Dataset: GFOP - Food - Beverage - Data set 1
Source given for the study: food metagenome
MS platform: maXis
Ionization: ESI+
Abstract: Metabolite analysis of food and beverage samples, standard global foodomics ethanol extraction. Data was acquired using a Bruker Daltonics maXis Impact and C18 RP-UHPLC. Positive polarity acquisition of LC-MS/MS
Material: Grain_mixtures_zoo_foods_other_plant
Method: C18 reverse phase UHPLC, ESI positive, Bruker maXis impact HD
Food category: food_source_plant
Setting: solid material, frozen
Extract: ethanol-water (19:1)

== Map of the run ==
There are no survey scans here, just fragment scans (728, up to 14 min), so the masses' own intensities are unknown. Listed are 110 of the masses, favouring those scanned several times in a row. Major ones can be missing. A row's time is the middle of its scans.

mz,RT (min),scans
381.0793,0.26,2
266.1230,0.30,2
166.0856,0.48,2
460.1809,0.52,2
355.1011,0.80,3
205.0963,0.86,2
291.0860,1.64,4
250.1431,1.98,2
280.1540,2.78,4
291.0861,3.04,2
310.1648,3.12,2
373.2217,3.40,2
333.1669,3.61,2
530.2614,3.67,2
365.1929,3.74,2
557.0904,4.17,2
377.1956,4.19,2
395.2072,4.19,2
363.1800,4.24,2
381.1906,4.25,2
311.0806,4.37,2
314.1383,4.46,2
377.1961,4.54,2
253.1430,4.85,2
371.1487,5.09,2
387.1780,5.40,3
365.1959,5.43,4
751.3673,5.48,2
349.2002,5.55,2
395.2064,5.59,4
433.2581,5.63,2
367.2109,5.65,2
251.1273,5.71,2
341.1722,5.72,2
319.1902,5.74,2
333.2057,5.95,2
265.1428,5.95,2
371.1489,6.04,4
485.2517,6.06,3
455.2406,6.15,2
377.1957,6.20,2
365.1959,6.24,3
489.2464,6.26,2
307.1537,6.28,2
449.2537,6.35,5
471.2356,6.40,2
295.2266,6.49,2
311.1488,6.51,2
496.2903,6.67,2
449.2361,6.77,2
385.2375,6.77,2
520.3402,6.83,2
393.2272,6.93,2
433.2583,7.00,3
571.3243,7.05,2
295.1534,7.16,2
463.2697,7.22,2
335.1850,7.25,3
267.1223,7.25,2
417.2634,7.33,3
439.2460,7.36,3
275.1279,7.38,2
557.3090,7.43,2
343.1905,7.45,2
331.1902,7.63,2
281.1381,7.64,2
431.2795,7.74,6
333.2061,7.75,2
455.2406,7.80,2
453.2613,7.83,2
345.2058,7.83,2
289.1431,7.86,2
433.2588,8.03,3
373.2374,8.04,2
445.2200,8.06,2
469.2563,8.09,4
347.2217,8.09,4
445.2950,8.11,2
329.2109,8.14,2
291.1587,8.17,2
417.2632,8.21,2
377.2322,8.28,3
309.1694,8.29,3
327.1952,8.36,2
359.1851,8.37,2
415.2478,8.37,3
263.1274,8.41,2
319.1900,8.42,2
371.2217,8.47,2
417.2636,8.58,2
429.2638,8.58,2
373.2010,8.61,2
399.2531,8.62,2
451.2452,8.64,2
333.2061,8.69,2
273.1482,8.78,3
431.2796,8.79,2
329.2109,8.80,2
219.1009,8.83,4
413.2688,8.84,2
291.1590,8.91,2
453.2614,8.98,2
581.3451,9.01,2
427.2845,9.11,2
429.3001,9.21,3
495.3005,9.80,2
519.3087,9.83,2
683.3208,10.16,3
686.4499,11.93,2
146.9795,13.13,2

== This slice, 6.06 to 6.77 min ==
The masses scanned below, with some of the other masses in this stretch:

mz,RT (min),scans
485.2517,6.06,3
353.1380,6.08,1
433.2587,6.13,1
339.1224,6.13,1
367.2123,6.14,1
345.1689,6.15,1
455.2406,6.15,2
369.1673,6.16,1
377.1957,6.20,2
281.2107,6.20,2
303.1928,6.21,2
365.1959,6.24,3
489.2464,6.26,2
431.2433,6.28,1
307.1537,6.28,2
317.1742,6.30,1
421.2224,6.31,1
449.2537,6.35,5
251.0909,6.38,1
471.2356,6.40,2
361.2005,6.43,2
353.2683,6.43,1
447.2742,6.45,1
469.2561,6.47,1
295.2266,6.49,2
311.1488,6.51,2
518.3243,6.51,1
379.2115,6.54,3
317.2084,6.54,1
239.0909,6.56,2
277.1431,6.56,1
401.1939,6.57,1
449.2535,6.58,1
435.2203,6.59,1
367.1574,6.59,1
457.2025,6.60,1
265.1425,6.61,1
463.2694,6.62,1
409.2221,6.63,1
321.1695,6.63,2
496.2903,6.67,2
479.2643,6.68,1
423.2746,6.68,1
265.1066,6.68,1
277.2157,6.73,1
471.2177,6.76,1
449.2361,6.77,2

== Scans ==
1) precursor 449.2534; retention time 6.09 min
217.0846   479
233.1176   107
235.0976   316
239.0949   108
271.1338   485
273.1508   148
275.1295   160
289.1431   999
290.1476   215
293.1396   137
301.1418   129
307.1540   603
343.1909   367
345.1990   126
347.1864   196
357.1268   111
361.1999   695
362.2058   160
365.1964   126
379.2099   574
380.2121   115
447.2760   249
Tentative formulas, best first: C26H33N4O3+ 0.17. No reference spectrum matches.

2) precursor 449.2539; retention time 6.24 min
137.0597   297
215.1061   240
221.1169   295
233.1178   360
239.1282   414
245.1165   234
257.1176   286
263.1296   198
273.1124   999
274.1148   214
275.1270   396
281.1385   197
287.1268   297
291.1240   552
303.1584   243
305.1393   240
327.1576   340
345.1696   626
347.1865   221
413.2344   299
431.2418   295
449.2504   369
Ion formula C25H37O7+; adduct and structure open. A better scan would help confirm this. Estimated probability 0.95.
Annotated peaks: 449.2504 = precursor; 431.2418 = C25H35O6+ loss of H2O; 347.1865 = C20H27O5+; 345.1696 = C20H25O5+; 305.1393 = C17H21O5+; 303.1584 = C18H23O4+; 287.1268 = C17H19O4+; 281.1385 = C15H21O5+; 275.1270 = C16H19O4+; 273.1124 = C16H17O4+; 257.1176 = C16H17O3+; 245.1165 = C15H17O3+; 239.1282 = C13H19O4+; 233.1178 = C14H17O3+; 221.1169 = C13H17O3+; 215.1061 = C14H15O2+; 137.0597 = C8H9O2+

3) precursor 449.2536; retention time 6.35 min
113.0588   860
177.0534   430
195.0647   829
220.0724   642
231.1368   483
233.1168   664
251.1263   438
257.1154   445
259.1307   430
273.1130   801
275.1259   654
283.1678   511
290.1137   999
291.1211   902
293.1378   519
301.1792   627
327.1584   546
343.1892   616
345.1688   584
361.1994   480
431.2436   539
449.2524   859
Likely formula C25H36O7 ([M+H]+, ion C25H37O7+). Estimated probability 0.74.
Annotated peaks: 449.2524 = precursor; 431.2436 = C25H35O6+ loss of H2O; 361.1994 = C21H29O5+ loss of C4H8O2; 345.1688 = C20H25O5+; 343.1892 = C21H27O4+; 301.1792 = C19H25O3+; 293.1378 = C16H21O5+; 291.1211 = C16H19O5+; 283.1678 = C19H23O2+; 275.1259 = C16H19O4+; 273.1130 = C16H17O4+; 259.1307 = C16H19O3+; 257.1154 = C16H17O3+; 251.1263 = C14H19O4+; 233.1168 = C14H17O3+; 231.1368 = C15H19O2+; 195.0647 = C10H11O4+; 177.0534 = C10H9O3+; 113.0588 = C6H9O2+

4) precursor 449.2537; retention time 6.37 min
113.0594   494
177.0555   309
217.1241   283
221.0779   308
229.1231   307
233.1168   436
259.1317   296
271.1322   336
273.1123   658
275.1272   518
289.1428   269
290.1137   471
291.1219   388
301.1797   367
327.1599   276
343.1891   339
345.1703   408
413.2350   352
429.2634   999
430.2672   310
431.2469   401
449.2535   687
Likely formula C25H36O7 ([M+H]+, ion C25H37O7+). Estimated probability 0.73.
Annotated peaks: 449.2535 = precursor; 345.1703 = C20H25O5+; 343.1891 = C21H27O4+; 301.1797 = C19H25O3+; 291.1219 = C16H19O5+; 289.1428 = C17H21O4+; 275.1272 = C16H19O4+; 273.1123 = C16H17O4+; 271.1322 = C17H19O3+; 259.1317 = C16H19O3+; 233.1168 = C14H17O3+; 229.1231 = C15H17O2+; 221.0779 = C12H13O4+; 113.0594 = C6H9O2+

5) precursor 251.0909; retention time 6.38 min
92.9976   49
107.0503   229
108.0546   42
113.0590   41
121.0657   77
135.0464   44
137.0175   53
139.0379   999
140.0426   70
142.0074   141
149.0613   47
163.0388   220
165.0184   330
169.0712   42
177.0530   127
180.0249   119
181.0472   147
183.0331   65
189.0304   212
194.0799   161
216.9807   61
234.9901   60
Best ion formula, uncertain: C13H15O5+. Estimated probability 0.79.
Annotated peaks: 181.0472 = C9H9O4+ loss of C4H6O; 177.0530 = C10H9O3+ loss of C3H6O2; 165.0184 = C8H5O4+ loss of C5H10O; 163.0388 = C9H7O3+ loss of C4H8O2; 139.0379 = C7H7O3+; 113.0590 = C6H9O2+

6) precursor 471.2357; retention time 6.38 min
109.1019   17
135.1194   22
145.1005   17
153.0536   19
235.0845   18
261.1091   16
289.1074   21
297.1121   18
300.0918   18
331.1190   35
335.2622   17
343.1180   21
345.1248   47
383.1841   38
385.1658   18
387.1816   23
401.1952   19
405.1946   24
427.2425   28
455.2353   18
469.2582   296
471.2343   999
Appears at about the same time as scan 3, and the two masses fit one molecule, C25H36O7, as [M+H]+ there and [M+Na]+ here. The ion is then C25H36NaO7+.

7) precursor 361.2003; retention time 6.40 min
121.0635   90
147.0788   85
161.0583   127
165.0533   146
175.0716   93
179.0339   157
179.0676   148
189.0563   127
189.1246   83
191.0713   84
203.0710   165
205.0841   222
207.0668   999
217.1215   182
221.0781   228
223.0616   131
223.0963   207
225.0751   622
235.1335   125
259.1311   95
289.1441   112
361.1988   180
Likely formula C21H28O5 ([M+H]+, ion C21H29O5+). Estimated probability 0.72.
Annotated peaks: 361.1988 = precursor; 289.1441 = C17H21O4+ loss of C4H8O; 259.1311 = C16H19O3+; 235.1335 = C14H19O3+; 225.0751 = C11H13O5+; 223.0963 = C12H15O4+; 221.0781 = C12H13O4+; 217.1215 = C14H17O2+; 205.0841 = C12H13O3+; 203.0710 = C12H11O3+; 179.0339 = C9H7O4+; 165.0533 = C9H9O3+; 161.0583 = C10H9O2+; 147.0788 = C10H11O+; 121.0635 = C8H9O+

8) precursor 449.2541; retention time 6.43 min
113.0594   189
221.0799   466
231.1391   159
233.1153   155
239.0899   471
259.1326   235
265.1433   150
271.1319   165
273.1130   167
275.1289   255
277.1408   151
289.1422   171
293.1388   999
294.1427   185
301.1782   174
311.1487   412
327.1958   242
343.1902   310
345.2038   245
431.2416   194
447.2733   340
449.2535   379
Best ion formula, uncertain: C25H37O7+. Estimated probability 0.59.
Annotated peaks: 449.2535 = precursor; 431.2416 = C25H35O6+ loss of H2O; 345.2038 = C21H29O4+; 343.1902 = C21H27O4+; 327.1958 = C21H27O3+; 311.1487 = C16H23O6+; 301.1782 = C19H25O3+; 293.1388 = C16H21O5+; 289.1422 = C17H21O4+; 277.1408 = C16H21O4+; 275.1289 = C16H19O4+; 273.1130 = C16H17O4+; 271.1319 = C17H19O3+; 265.1433 = C15H21O4+; 259.1326 = C16H19O3+; 239.0899 = C12H15O5+; 233.1153 = C14H17O3+; 221.0799 = C12H13O4+; 113.0594 = C6H9O2+

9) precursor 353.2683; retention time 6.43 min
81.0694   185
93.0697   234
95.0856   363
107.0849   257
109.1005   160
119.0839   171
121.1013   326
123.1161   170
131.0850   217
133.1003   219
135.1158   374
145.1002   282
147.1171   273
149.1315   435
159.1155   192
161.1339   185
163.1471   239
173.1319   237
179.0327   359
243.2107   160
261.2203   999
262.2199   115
Tentatively the lipid MG 18:3 (C21H36O4, [M+H]+). Estimated probability 0.50.
Annotated peaks: 261.2203 = C18H29O+ loss of C3H8O3; 243.2107 = C18H27+; 173.1319 = C13H17+; 163.1471 = C12H19+; 159.1155 = C12H15+; 149.1315 = C11H17+; 147.1171 = C11H15+; 145.1002 = C11H13+; 135.1158 = C10H15+; 133.1003 = C10H13+; 131.0850 = C10H11+; 123.1161 = C9H15+; 121.1013 = C9H13+; 119.0839 = C9H11+; 109.1005 = C8H13+; 107.0849 = C8H11+; 95.0856 = C7H11+; 93.0697 = C7H9+; 81.0694 = C6H9+

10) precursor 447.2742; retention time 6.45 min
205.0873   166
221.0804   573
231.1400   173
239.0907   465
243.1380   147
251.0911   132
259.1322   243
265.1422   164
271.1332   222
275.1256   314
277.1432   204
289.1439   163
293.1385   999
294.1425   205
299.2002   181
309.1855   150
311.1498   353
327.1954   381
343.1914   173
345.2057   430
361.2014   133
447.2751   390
Likely formula C26H38O6 ([M+H]+, ion C26H39O6+). Estimated probability 0.80.
Annotated peaks: 447.2751 = precursor; 361.2014 = C21H29O5+ loss of C5H10O; 345.2057 = C21H29O4+; 343.1914 = C21H27O4+; 327.1954 = C21H27O3+; 311.1498 = C16H23O6+; 299.2002 = C20H27O2+; 293.1385 = C16H21O5+; 289.1439 = C17H21O4+; 277.1432 = C16H21O4+; 275.1256 = C16H19O4+; 271.1332 = C17H19O3+; 265.1422 = C15H21O4+; 259.1322 = C16H19O3+; 251.0911 = C13H15O5+; 243.1380 = C16H19O2+; 239.0907 = C12H15O5+; 221.0804 = C12H13O4+

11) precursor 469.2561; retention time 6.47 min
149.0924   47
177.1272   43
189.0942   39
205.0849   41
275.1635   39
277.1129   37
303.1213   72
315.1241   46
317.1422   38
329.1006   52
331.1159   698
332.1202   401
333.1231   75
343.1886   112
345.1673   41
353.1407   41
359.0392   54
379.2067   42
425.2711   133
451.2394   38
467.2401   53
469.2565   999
Ion formula C26H38NaO6+; adduct and structure open. This ion alone may not settle the call.

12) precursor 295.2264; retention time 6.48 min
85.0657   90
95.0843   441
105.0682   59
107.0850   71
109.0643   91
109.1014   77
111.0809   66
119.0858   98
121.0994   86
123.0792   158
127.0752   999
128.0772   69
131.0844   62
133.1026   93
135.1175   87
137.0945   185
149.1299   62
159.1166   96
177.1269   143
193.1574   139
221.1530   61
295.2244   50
Likely formula C18H30O3 ([M+H]+, ion C18H31O3+). Estimated probability 0.90.
Annotated peaks: 295.2244 = precursor; 221.1530 = C14H21O2+ loss of C4H10O; 193.1574 = C13H21O+; 177.1269 = C12H17O+; 159.1166 = C12H15+; 137.0945 = C9H13O+; 135.1175 = C10H15+; 131.0844 = C10H11+; 127.0752 = C7H11O2+; 123.0792 = C8H11O+; 121.0994 = C9H13+; 119.0858 = C9H11+; 111.0809 = C7H11O+; 109.1014 = C8H13+; 109.0643 = C7H9O+; 107.0850 = C8H11+; 105.0682 = C8H9+; 95.0843 = C7H11+; 85.0657 = C5H9O+

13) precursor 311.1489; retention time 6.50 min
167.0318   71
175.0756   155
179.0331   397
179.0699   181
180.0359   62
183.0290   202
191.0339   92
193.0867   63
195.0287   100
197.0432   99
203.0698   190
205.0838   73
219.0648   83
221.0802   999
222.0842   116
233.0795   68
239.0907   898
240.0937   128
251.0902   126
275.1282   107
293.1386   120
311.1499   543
Ion formula C16H23O6+; adduct and structure open. Estimated probability 1.00.
Annotated peaks: 311.1499 = precursor; 293.1386 = C16H21O5+ loss of H2O; 275.1282 = C16H19O4+ loss of 2 H2O; 251.0902 = C13H15O5+ loss of C3H8O; 239.0907 = C12H15O5+ loss of C4H8O; 233.0795 = C13H13O4+; 221.0802 = C12H13O4+ loss of C4H10O2; 205.0838 = C12H13O3+; 197.0432 = C9H9O5+; 195.0287 = C9H7O5+; 183.0290 = C8H7O5+; 179.0699 = C10H11O3+; 179.0331 = C9H7O4+; 175.0756 = C11H11O2+; 167.0318 = C8H7O4+

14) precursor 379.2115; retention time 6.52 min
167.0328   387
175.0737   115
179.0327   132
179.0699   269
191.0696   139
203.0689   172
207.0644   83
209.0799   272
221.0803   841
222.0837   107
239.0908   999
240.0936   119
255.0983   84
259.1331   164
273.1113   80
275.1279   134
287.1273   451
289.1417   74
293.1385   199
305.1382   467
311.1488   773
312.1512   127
Best ion formula, uncertain: C21H31O6+. May be an in-source fragment. Estimated probability 0.82.
Annotated peaks: 311.1488 = C16H23O6+ loss of C5H8; 305.1382 = C17H21O5+ loss of C4H10O; 293.1385 = C16H21O5+ loss of C5H10O; 289.1417 = C17H21O4+ loss of C4H10O2; 275.1279 = C16H19O4+; 259.1331 = C16H19O3+; 239.0908 = C12H15O5+; 221.0803 = C12H13O4+; 209.0799 = C11H13O4+; 207.0644 = C11H11O4+; 203.0689 = C12H11O3+; 191.0696 = C11H11O3+; 179.0699 = C10H11O3+; 179.0327 = C9H7O4+; 175.0737 = C11H11O2+; 167.0328 = C8H7O4+

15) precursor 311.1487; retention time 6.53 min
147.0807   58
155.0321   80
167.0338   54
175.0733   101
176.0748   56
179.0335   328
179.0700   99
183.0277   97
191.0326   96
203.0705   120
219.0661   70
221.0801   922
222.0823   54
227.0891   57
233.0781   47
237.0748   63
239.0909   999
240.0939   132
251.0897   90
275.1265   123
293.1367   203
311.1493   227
Ion formula C16H23O6+; adduct and structure open. Estimated probability 1.00.
Annotated peaks: 311.1493 = precursor; 293.1367 = C16H21O5+ loss of H2O; 275.1265 = C16H19O4+ loss of 2 H2O; 251.0897 = C13H15O5+ loss of C3H8O; 239.0909 = C12H15O5+ loss of C4H8O; 237.0748 = C12H13O5+ loss of C4H10O; 233.0781 = C13H13O4+; 227.0891 = C11H15O5+ loss of C5H8O; 221.0801 = C12H13O4+ loss of C4H10O2; 183.0277 = C8H7O5+; 179.0700 = C10H11O3+; 179.0335 = C9H7O4+; 175.0733 = C11H11O2+; 167.0338 = C8H7O4+; 155.0321 = C7H7O4+; 147.0807 = C10H11O+

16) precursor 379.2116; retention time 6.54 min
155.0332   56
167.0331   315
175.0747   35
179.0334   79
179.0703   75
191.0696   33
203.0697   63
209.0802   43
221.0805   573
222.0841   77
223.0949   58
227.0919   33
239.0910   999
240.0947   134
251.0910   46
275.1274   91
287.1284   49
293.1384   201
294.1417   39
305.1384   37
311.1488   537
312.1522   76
Best ion formula, uncertain: C21H31O6+. This ion alone may not settle the call. Estimated probability 0.90.
Annotated peaks: 311.1488 = C16H23O6+ loss of C5H8; 293.1384 = C16H21O5+ loss of C5H10O; 275.1274 = C16H19O4+; 251.0910 = C13H15O5+; 239.0910 = C12H15O5+; 223.0949 = C12H15O4+; 221.0805 = C12H13O4+; 209.0802 = C11H13O4+; 203.0697 = C12H11O3+; 179.0703 = C10H11O3+; 179.0334 = C9H7O4+; 167.0331 = C8H7O4+; 155.0332 = C7H7O4+

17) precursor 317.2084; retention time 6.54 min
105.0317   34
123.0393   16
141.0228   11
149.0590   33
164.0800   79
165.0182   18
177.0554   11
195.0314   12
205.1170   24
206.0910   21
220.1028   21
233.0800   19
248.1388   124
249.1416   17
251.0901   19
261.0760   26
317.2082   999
Appears at about the same time as scan 12, and the two masses fit one molecule, C18H30O3, as [M+H]+ there and [M+Na]+ here. So this ion is probably C18H30NaO3+.
Annotated peaks: 317.2082 = precursor; 149.0590 = C9H9O2+

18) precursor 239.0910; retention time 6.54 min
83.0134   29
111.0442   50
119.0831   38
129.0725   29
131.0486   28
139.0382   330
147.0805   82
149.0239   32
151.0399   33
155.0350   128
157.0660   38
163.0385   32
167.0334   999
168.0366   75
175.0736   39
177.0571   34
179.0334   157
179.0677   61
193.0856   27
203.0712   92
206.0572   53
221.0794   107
Ion formula C12H15O5+; adduct and structure open. Estimated probability 1.00.
Annotated peaks: 221.0794 = C12H13O4+ loss of H2O; 179.0334 = C9H7O4+ loss of C3H8O; 167.0334 = C8H7O4+ loss of C4H8O; 147.0805 = C10H11O+ loss of C2H4O4; 139.0382 = C7H7O3+; 111.0442 = C6H7O2+

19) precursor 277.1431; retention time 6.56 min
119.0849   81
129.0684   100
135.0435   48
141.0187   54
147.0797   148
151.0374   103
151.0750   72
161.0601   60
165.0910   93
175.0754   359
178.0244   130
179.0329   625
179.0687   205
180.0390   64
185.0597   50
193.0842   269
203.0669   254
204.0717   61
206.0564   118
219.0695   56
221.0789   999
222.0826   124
Likely formula C16H20O4 ([M+H]+, ion C16H21O4+). Estimated probability 0.92.
Annotated peaks: 221.0789 = C12H13O4+ loss of C4H8; 193.0842 = C11H13O3+ loss of C5H8O; 179.0687 = C10H11O3+ loss of C6H10O; 179.0329 = C9H7O4+ loss of C7H14; 175.0754 = C11H11O2+; 165.0910 = C10H13O2+; 161.0601 = C10H9O2+; 151.0750 = C9H11O2+; 151.0374 = C8H7O3+; 147.0797 = C10H11O+; 141.0187 = C6H5O4+; 135.0435 = C8H7O2+; 129.0684 = C10H9+; 119.0849 = C9H11+

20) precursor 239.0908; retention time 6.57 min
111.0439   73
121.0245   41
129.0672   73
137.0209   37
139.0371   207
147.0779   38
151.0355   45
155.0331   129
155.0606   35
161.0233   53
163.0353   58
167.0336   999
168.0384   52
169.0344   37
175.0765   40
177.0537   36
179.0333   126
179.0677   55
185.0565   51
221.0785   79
Likely formula C12H14O5 ([M+H]+, ion C12H15O5+). Estimated probability 0.95.
Annotated peaks: 221.0785 = C12H13O4+ loss of H2O; 179.0333 = C9H7O4+ loss of C3H8O; 167.0336 = C8H7O4+ loss of C4H8O; 161.0233 = C9H5O3+; 155.0331 = C7H7O4+ loss of C5H8O; 139.0371 = C7H7O3+; 111.0439 = C6H7O2+

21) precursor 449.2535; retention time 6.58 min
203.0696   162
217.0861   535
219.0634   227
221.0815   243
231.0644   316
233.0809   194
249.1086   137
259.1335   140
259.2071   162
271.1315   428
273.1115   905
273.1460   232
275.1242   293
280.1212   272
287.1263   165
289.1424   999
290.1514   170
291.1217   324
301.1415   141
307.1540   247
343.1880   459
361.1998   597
Best ion formula, uncertain: C25H37O7+. Estimated probability 0.57.
Annotated peaks: 361.1998 = C21H29O5+ loss of C4H8O2; 343.1880 = C21H27O4+; 307.1540 = C17H23O5+; 301.1415 = C18H21O4+; 291.1217 = C16H19O5+; 289.1424 = C17H21O4+; 287.1263 = C17H19O4+; 275.1242 = C16H19O4+; 273.1460 = C17H21O3+; 273.1115 = C16H17O4+; 271.1315 = C17H19O3+; 259.1335 = C16H19O3+; 233.0809 = C13H13O4+; 231.0644 = C13H11O4+; 221.0815 = C12H13O4+; 219.0634 = C12H11O4+; 217.0861 = C13H13O3+; 203.0696 = C12H11O3+

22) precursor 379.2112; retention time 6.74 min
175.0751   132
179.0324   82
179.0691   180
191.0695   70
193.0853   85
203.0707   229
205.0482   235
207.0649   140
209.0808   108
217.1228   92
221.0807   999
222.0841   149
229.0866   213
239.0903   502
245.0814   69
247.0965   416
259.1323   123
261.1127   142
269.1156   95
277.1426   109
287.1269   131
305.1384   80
Likely formula C21H30O6 ([M+H]+, ion C21H31O6+). Estimated probability 0.93.
Annotated peaks: 305.1384 = C17H21O5+ loss of C4H10O; 277.1426 = C16H21O4+; 261.1127 = C15H17O4+; 259.1323 = C16H19O3+; 247.0965 = C14H15O4+; 239.0903 = C12H15O5+; 221.0807 = C12H13O4+; 217.1228 = C14H17O2+; 209.0808 = C11H13O4+; 207.0649 = C11H11O4+; 205.0482 = C11H9O4+; 203.0707 = C12H11O3+; 193.0853 = C11H13O3+; 191.0695 = C11H11O3+; 179.0691 = C10H11O3+; 179.0324 = C9H7O4+; 175.0751 = C11H11O2+

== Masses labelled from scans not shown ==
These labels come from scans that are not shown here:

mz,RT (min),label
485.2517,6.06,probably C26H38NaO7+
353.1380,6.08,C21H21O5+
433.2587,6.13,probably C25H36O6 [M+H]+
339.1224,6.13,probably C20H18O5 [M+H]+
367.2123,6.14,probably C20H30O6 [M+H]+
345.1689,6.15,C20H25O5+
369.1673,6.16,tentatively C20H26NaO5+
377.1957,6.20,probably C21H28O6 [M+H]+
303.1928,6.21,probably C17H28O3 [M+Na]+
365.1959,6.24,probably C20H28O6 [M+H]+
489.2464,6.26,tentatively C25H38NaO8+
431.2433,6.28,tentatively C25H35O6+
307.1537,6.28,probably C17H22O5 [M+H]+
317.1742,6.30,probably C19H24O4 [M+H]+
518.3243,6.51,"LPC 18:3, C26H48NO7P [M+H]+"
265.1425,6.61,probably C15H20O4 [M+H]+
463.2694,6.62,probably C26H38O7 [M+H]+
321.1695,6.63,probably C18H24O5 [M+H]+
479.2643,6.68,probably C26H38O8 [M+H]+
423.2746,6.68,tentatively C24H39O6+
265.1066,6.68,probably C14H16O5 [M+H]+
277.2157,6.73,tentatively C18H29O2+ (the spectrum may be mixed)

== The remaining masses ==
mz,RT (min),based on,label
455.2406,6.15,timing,probably [M+Na]+ of the molecule that gives 433.2587 (C25H36O6)
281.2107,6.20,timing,probably [M+H]+ of the molecule that gives 303.1928 (C17H28O3)
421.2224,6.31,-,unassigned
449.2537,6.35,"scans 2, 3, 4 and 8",probably C25H36O7 [M+H]+
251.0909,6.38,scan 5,tentatively C13H15O5+
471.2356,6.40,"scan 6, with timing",probably [M+Na]+ of the molecule that gives 449.2537 (C25H36O7)
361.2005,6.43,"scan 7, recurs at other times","probably C21H28O5 [M+H]+ (perhaps background, or a peak's tail)"
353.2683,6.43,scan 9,"tentatively MG 18:3, C21H36O4 [M+H]+"
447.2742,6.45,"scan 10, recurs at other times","probably C26H38O6 [M+H]+ (perhaps background, or a peak's tail)"
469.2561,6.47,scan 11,probably C26H38NaO6+
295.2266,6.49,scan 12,probably C18H30O3 [M+H]+
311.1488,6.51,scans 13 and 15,C16H23O6+
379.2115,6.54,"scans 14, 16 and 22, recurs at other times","probably C21H30O6 [M+H]+ (perhaps background, or a peak's tail)"
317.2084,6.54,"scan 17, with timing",probably [M+Na]+ of the molecule that gives 295.2266 (C18H30O3)
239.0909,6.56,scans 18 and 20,probably C12H14O5 [M+H]+
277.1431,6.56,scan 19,probably C16H20O4 [M+H]+
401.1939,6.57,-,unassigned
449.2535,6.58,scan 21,tentatively C25H37O7+
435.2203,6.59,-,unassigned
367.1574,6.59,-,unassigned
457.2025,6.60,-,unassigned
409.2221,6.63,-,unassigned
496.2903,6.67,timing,probably [M+NH4]+ of the molecule that gives 479.2643 (C26H38O8)
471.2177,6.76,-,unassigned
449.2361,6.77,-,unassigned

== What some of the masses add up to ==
- At 6.13 min, 2 masses probably come from one molecule, C25H36O6: 433.2587 [M+H]+ and 455.2406 [M+Na]+.
- At 6.21 min, 2 masses probably come from one molecule, C17H28O3: 303.1928 [M+Na]+ and 281.2107 [M+H]+.
- At 6.35 min, 2 masses probably come from one molecule, C25H36O7: 449.2537 [M+H]+ and 471.2356 [M+Na]+.
- At 6.49 min, 2 masses probably come from one molecule, C18H30O3: 295.2266 [M+H]+ and 317.2084 [M+Na]+.
- At 6.68 min, 2 masses probably come from one molecule, C26H38O8: 479.2643 [M+H]+ and 496.2903 [M+NH4]+.